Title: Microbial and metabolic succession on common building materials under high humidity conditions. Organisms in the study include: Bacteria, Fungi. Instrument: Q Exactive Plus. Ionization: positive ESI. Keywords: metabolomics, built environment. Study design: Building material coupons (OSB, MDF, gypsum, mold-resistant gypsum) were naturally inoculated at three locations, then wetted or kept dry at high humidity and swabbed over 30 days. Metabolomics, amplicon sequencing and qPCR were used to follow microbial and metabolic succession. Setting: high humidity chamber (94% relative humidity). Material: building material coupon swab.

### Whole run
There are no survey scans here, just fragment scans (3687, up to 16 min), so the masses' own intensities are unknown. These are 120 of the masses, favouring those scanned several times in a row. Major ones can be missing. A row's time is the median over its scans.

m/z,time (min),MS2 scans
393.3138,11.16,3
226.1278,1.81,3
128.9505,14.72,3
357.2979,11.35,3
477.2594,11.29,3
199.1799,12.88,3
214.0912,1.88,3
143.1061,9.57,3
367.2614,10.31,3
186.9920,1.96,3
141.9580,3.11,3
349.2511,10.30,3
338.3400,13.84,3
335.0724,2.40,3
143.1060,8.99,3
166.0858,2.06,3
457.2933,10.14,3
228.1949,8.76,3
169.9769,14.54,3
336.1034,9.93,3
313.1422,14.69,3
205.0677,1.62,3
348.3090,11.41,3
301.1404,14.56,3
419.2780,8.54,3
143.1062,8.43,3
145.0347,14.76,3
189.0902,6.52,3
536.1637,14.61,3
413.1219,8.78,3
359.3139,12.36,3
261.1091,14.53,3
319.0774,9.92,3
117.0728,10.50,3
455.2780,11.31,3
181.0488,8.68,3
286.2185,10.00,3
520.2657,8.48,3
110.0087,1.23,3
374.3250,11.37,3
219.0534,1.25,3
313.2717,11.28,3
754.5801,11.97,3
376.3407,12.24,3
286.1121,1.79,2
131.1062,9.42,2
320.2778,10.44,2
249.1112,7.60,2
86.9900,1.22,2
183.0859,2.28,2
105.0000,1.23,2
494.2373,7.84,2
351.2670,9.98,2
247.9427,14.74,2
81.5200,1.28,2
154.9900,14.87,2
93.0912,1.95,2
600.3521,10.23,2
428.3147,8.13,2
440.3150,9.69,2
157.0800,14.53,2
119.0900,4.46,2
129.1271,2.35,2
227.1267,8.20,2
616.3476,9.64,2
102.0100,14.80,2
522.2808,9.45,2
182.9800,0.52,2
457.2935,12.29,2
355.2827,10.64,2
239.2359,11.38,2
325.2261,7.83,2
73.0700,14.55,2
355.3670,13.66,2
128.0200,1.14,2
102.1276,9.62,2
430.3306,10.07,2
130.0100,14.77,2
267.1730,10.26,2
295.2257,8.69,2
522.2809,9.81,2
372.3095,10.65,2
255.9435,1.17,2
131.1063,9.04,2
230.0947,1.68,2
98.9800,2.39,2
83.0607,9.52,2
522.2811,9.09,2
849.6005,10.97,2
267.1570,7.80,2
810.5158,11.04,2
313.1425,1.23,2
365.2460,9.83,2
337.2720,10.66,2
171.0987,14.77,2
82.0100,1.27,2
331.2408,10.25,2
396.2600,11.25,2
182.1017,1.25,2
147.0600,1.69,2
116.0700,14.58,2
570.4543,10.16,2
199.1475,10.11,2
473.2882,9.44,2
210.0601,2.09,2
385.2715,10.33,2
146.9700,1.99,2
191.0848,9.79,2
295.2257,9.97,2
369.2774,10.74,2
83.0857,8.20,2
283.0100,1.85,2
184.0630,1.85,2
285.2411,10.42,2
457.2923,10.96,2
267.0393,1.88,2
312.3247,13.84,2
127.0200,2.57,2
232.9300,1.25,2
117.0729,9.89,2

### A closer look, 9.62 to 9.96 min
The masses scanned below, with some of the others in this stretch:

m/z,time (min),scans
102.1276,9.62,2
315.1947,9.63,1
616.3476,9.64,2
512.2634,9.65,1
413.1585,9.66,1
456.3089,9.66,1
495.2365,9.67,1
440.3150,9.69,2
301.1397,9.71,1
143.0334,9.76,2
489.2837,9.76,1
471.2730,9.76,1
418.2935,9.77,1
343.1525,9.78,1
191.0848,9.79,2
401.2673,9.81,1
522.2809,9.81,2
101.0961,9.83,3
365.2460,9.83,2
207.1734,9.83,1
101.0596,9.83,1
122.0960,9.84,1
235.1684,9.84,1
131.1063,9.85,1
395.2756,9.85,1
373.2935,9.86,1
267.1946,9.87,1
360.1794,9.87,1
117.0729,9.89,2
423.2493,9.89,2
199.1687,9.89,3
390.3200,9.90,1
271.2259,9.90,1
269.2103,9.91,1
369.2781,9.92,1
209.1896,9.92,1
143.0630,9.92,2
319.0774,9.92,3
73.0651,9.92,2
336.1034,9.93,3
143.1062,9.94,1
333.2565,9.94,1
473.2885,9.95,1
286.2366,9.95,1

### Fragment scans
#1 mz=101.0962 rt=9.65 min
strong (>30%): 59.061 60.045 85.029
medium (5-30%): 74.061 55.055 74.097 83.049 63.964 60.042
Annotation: Tentative composition C6H13O+. Much of the strong signal is not assigned to this ion.

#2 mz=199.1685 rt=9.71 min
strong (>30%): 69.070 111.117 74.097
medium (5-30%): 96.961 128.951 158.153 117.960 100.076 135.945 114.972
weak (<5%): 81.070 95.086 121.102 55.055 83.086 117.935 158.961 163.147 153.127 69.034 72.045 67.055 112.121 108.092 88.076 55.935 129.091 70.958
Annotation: C12H23O2+; most likely C12H22O2 as [M+H]+. No structure assigned.
Peak assignments:
69.070 C5H9+
111.117 C8H15+ (loss of C4H8O2)

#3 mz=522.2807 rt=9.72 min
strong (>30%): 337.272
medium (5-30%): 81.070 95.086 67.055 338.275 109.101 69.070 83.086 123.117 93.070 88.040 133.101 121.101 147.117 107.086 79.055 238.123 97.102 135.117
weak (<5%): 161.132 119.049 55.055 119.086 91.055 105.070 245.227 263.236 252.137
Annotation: Ion formula C24H45NO9P+; adduct and structure open. Class: Glycerophospholipids.
Peak assignments:
67.055 C5H7+
69.070 C5H9+
79.055 C6H7+
81.070 C6H9+
83.086 C6H11+
88.040 C3H6NO2+
93.070 C7H9+
95.086 C7H11+
97.102 C7H13+
107.086 C8H11+
109.101 C8H13+
121.101 C9H13+
123.117 C9H15+
133.101 C10H13+
135.117 C10H15+
147.117 C11H15+
238.123 C16H16NO+
337.272 C21H37O3+

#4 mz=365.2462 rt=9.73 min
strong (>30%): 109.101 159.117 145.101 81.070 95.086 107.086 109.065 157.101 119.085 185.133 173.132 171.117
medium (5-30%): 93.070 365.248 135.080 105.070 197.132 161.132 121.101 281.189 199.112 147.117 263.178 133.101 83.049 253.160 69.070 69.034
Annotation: Ion formula C25H33O2+; adduct and structure open. Class: Prenol lipids.
Peak assignments:
69.034 C4H5O+
69.070 C5H9+
81.070 C6H9+
83.049 C5H7O+
93.070 C7H9+
95.086 C7H11+
105.070 C8H9+
107.086 C8H11+
109.065 C7H9O+
109.101 C8H13+
119.085 C9H11+
121.101 C9H13+
133.101 C10H13+
135.080 C9H11O+
145.101 C11H13+
147.117 C11H15+
157.101 C12H13+
159.117 C12H15+
161.132 C12H17+
171.117 C13H15+
173.132 C13H17+
185.133 C14H17+
197.132 C15H17+
199.112 C14H15O+
253.160 C18H21O+
263.178 C20H23+
281.189 C20H25O+ (loss of C5H8O)
365.248 C25H33O2+ precursor

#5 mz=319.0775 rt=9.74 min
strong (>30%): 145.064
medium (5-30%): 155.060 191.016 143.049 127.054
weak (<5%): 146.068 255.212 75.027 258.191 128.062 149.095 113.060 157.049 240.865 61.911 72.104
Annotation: C20H15O2S+; most likely C20H14O2S as [M+H]+. No structure assigned.
Peak assignments:
127.054 C10H7+
143.049 C10H7O+
145.064 C10H9O+
191.016 C10H7O2S+
Candidates for C20H14O2S [M+H]+, with the chance of each:
2-naphthalen-2-ylsulfonylnaphthalene, O=S(=O)(c1ccc2ccccc2c1)c1ccc2ccccc2c1: 18%
1-naphthalen-1-ylsulfonylnaphthalene, O=S(=O)(c1cccc2ccccc12)c1cccc2ccccc12: 15%
2-naphthalen-1-ylsulfonylnaphthalene, O=S(=O)(c1ccc2ccccc2c1)c1cccc2ccccc12: 10%
not listed: 57%

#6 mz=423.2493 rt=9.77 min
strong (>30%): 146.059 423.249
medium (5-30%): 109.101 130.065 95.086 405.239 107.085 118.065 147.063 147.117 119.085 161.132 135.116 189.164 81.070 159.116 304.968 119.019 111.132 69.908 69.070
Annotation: Ion formula C25H36NaO4+; adduct and structure open. This ion alone may not settle the call.

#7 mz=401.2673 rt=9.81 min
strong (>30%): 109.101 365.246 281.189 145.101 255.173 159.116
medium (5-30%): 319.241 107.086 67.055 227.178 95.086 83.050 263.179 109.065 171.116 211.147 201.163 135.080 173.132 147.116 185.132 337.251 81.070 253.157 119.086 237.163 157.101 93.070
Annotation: C25H37O4+; most likely C25H36O4 as [M+H]+. No structure assigned.
Peak assignments:
67.055 C5H7+
81.070 C6H9+
83.050 C5H7O+
93.070 C7H9+
95.086 C7H11+
107.086 C8H11+
109.065 C7H9O+
109.101 C8H13+
119.086 C9H11+
135.080 C9H11O+
145.101 C11H13+
147.116 C11H15+
157.101 C12H13+
159.116 C12H15+
171.116 C13H15+
173.132 C13H17+
185.132 C14H17+
201.163 C15H21+
211.147 C16H19+
227.178 C17H23+
237.163 C18H21+
253.157 C18H21O+
255.173 C18H23O+
281.189 C20H25O+
319.241 C24H31+
337.251 C24H33O+ (loss of CH2O2 + H2O)
365.246 C25H33O2+ (loss of 2 H2O)
Candidates for C25H36O4 [M+H]+, with the chance of each:
Ophiobolin A, CC(C)=CC1CC(C)C2(CCC3(C)CC4C(C(=O)CC4(C)O)C(C=O)=CCC32)O1: 25%
not listed: 75%

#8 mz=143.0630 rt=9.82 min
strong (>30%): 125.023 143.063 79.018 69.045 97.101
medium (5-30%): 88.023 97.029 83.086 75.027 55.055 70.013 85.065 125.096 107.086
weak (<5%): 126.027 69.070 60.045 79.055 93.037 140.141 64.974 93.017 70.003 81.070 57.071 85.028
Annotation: Tentative composition C6H11N2S+. The call may need more than this one scan. Much of the strong signal is not assigned to this ion.

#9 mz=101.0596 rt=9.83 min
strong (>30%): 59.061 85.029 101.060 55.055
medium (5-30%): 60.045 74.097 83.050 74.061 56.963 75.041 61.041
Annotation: Ion formula C5H9O2+; adduct and structure open.

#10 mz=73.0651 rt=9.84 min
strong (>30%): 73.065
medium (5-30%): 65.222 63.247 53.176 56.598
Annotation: Tentative composition C4H9O+. This scan alone may not settle the call.

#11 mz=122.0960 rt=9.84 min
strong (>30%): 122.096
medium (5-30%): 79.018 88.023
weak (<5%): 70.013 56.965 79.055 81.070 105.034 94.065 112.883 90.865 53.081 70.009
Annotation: Ion formula C8H12N+; adduct and structure open. This scan alone may not settle the call.

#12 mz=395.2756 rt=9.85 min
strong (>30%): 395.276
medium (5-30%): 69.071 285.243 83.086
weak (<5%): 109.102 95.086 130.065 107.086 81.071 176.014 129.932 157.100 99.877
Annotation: Likely the lipid MG 18:1;O (C21H40O5, [M+Na]+). This ion alone may not settle the call.
Peak assignments:
69.071 C5H9+
83.086 C6H11+
95.086 C7H11+
107.086 C8H11+
109.102 C8H13+
285.243 C17H33O3+
395.276 C21H40NaO5+ precursor

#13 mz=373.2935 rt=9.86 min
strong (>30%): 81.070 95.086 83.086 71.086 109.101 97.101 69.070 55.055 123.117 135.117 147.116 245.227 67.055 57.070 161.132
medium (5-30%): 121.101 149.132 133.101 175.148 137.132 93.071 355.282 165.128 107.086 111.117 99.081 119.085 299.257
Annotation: Elutes with scan 12, and the two masses fit one molecule, C21H40O5, as [M+Na]+ there and [M+H]+ here. A weak lead: MG 18:1;O, C21H40O5, [M+H]+.
Peak assignments:
55.055 C4H7+
57.070 C4H9+
67.055 C5H7+
69.070 C5H9+
71.086 C5H11+
81.070 C6H9+
83.086 C6H11+
93.071 C7H9+
95.086 C7H11+
97.101 C7H13+
99.081 C6H11O+
107.086 C8H11+
109.101 C8H13+
111.117 C8H15+
119.085 C9H11+
121.101 C9H13+
123.117 C9H15+
133.101 C10H13+
135.117 C10H15+
137.132 C10H17+
147.116 C11H15+
149.132 C11H17+
161.132 C12H17+
165.128 C11H17O+
175.148 C13H19+
245.227 C18H29+
299.257 C18H35O3+ (loss of C3H6O2)
355.282 C21H39O4+ (loss of H2O)

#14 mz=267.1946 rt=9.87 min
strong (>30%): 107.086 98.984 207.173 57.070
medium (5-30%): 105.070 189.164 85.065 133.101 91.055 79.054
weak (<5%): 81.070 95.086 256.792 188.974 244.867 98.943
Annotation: C16H27O3+; most likely C16H26O3 as [M+H]+. No structure assigned.
Peak assignments:
57.070 C4H9+
79.054 C6H7+
81.070 C6H9+
85.065 C5H9O+
91.055 C7H7+
95.086 C7H11+
105.070 C8H9+
107.086 C8H11+
133.101 C10H13+
189.164 C14H21+ (loss of C2H6O3)
207.173 C14H23O+ (loss of C2H4O2)
Candidates for C16H26O3 [M+H]+, with the chance of each:
Juvabione, COC(=O)C1=CCC(C(C)CC(=O)CC(C)C)CC1: 29%
not listed: 71%

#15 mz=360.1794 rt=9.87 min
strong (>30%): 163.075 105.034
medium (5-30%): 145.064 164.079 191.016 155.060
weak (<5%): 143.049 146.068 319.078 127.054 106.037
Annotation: Tentatively Di(propylene glycol) dibenzoate, CC(COCC(C)OC(=O)c1ccccc1)OC(=O)c1ccccc1 (C20H22O5, [M+NH4]+). Class: Benzene and substituted derivatives.
Peak assignments:
105.034 C7H5O+
145.064 C10H9O+
163.075 C10H11O2+
Candidates for C20H22O5 [M+NH4]+, with the chance of each:
Di(propylene glycol) dibenzoate, CC(COCC(C)OC(=O)c1ccccc1)OC(=O)c1ccccc1: 61%
2-(2-benzoyloxypropoxy)propyl benzoate, CC(COC(=O)c1ccccc1)OCC(C)OC(=O)c1ccccc1: 14%
2-(1-benzoyloxypropan-2-yloxy)propyl benzoate, CC(COC(=O)c1ccccc1)OC(C)COC(=O)c1ccccc1: 6%
3-(3-benzoyloxypropoxy)propyl benzoate, O=C(OCCCOCCCOC(=O)c1ccccc1)c1ccccc1: 4%
not listed: 15%

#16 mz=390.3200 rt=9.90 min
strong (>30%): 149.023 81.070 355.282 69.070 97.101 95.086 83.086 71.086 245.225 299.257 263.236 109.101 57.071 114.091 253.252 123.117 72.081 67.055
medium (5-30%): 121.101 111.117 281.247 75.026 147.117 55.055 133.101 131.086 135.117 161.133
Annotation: Elutes with scan 12, and the two masses fit one molecule, C21H40O5, as [M+Na]+ there and [M+NH4]+ here. That would make the ion C21H44NO5+.
Peak assignments:
55.055 C4H7+
57.071 C4H9+
67.055 C5H7+
69.070 C5H9+
71.086 C5H11+
81.070 C6H9+
83.086 C6H11+
95.086 C7H11+
97.101 C7H13+
109.101 C8H13+
111.117 C8H15+
121.101 C9H13+
123.117 C9H15+
131.086 C10H11+
133.101 C10H13+
135.117 C10H15+
147.117 C11H15+
161.133 C12H17+
245.225 C18H29+
253.252 C17H33O+
263.236 C18H31O+
281.247 C18H33O2+
299.257 C18H35O3+ (loss of C3H9NO2)
355.282 C21H39O4+ (loss of H2O + NH3)

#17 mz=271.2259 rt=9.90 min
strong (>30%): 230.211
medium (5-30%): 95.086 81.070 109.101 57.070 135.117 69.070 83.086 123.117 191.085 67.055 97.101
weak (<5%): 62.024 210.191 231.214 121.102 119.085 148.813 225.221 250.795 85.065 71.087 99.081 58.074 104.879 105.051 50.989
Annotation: C16H31O3+; most likely C16H30O3 as [M+H]+. No structure assigned. Much of the strong signal is not assigned to this ion.

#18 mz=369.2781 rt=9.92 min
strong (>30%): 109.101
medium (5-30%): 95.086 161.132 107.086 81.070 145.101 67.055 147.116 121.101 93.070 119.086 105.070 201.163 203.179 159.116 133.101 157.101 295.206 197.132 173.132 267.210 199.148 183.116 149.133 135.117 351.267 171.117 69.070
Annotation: Ion formula C25H37O2+; adduct and structure open. Class: Prenol lipids.
Peak assignments:
67.055 C5H7+
69.070 C5H9+
81.070 C6H9+
93.070 C7H9+
95.086 C7H11+
105.070 C8H9+
107.086 C8H11+
109.101 C8H13+
119.086 C9H11+
121.101 C9H13+
133.101 C10H13+
135.117 C10H15+
145.101 C11H13+
147.116 C11H15+
149.133 C11H17+
157.101 C12H13+
159.116 C12H15+
161.132 C12H17+
171.117 C13H15+
173.132 C13H17+
183.116 C14H15+
197.132 C15H17+
199.148 C15H19+
201.163 C15H21+
203.179 C15H23+
267.210 C20H27+
295.206 C21H27O+ (loss of C4H10O)
351.267 C25H35O+ (loss of H2O)

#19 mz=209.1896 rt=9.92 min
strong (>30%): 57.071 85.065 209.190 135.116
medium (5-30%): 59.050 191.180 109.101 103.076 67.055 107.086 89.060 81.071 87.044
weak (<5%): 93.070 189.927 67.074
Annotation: Ion formula C14H25O+; adduct and structure open.
Peak assignments:
57.071 C4H9+
59.050 C3H7O+
67.055 C5H7+
81.071 C6H9+
85.065 C5H9O+
93.070 C7H9+
107.086 C8H11+
109.101 C8H13+
135.116 C10H15+ (loss of C4H10O)
191.180 C14H23+ (loss of H2O)
209.190 C14H25O+ precursor

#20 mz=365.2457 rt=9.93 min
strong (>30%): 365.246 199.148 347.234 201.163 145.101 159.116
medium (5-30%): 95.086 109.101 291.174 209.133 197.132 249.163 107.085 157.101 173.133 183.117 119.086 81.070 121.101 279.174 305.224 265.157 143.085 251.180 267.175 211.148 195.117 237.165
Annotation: Elutes with scan 7, and the two masses fit one molecule, C25H36O4, as [M+H]+ there and [M+H-2H2O]+ here. So this ion is probably C25H33O2+.
Peak assignments:
81.070 C6H9+
95.086 C7H11+
107.085 C8H11+
109.101 C8H13+
119.086 C9H11+
121.101 C9H13+
143.085 C11H11+
145.101 C11H13+
157.101 C12H13+
159.116 C12H15+
173.133 C13H17+
183.117 C14H15+
195.117 C15H15+
197.132 C15H17+
199.148 C15H19+
201.163 C15H21+
209.133 C16H17+
211.148 C16H19+
237.165 C18H21+
249.163 C19H21+
251.180 C19H23+
265.157 C19H21O+
267.175 C19H23O+ (loss of C6H10O)
279.174 C20H23O+ (loss of C5H10O)
291.174 C21H23O+ (loss of C4H10O)
365.246 C25H33O2+ precursor
Candidates for C25H34O3 [M+H-H2O]+, with the chance of each:
CC(C)=CC=CC(C)C1=CCC2(C)CC3C(C(=O)CC3(C)O)C(C=O)=CCC12: 6%
Anhydroophiobolin A, CC(C)=CC1CC(C)C2(CCC3(C)CC4C(C)=CC(=O)C4C(C=O)=CCC32)O1: 4%
not listed: 90%

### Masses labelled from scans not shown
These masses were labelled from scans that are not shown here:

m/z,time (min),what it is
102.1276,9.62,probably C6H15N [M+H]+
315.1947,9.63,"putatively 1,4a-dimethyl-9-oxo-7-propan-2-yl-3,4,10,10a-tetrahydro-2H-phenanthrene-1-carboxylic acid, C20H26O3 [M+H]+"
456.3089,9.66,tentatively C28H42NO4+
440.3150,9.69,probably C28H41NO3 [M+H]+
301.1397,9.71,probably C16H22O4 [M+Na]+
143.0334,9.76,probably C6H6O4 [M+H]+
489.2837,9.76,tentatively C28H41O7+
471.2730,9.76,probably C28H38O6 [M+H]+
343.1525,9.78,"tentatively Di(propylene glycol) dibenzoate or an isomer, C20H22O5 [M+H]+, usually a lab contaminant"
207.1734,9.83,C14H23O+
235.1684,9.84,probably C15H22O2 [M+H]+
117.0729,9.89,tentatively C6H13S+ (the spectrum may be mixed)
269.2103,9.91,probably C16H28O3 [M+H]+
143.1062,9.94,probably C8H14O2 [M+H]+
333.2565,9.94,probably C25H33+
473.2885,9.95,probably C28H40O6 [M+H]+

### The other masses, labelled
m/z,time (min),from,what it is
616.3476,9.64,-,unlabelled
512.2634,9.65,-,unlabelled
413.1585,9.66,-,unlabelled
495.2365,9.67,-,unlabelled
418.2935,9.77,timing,probably [M+NH4]+ of the molecule that gives 401.2673 (C25H36O4)
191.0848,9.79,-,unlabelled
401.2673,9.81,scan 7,probably C25H36O4 [M+H]+
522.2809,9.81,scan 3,C24H45NO9P+
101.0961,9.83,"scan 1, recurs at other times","tentatively C6H13O+ (the spectrum may be mixed) (perhaps background, or a peak's tail)"
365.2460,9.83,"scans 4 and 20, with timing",probably [M+H-2H2O]+ of the molecule that gives 401.2673 (C25H36O4)
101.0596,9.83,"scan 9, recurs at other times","probably C5H9O2+ (perhaps background, or a peak's tail)"
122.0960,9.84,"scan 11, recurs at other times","probably C8H12N+ (perhaps background, or a peak's tail)"
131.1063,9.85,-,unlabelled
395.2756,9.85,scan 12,"likely MG 18:1;O, C21H40O5 [M+Na]+"
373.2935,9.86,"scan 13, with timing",probably [M+H]+ of the molecule that gives 395.2756 (likely MG 18:1;O)
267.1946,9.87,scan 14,probably C16H26O3 [M+H]+
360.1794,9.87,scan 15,"tentatively Di(propylene glycol) dibenzoate, C20H22O5 [M+NH4]+, usually a lab contaminant"
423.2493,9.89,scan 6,probably C25H36NaO4+
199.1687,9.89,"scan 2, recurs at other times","probably C12H22O2 [M+H]+ (perhaps background, or a peak's tail)"
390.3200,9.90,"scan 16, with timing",probably [M+NH4]+ of the molecule that gives 395.2756 (likely MG 18:1;O)
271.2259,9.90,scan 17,probably C16H30O3 [M+H]+ (the spectrum may be mixed)
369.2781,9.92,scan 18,C25H37O2+
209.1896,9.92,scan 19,C14H25O+
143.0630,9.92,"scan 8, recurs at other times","tentatively C6H11N2S+ (the spectrum may be mixed) (perhaps background, or a peak's tail)"
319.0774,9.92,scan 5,probably C20H14O2S [M+H]+
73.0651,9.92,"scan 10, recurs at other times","tentatively C4H9O+ (perhaps background, or a peak's tail)"
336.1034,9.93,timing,probably [M+NH4]+ of the molecule that gives 319.0774 (C20H14O2S)
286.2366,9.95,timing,probably [M+NH4]+ of the molecule that gives 269.2103 (C16H28O3)

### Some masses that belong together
- At 9.81 min, 3 masses probably come from one molecule, C25H36O4: 401.2673 [M+H]+, 418.2935 [M+NH4]+ and 365.2460 [M+H-2H2O]+.
- At 9.85 min, 3 masses probably come from one molecule, likely MG 18:1;O (C21H40O5): 395.2756 [M+Na]+, 373.2935 [M+H]+ and 390.3200 [M+NH4]+.
- At 9.91 min, 2 masses probably come from one molecule, C16H28O3: 269.2103 [M+H]+ and 286.2366 [M+NH4]+.
- At 9.92 min, 2 masses probably come from one molecule, C20H14O2S: 319.0774 [M+H]+ and 336.1034 [M+NH4]+.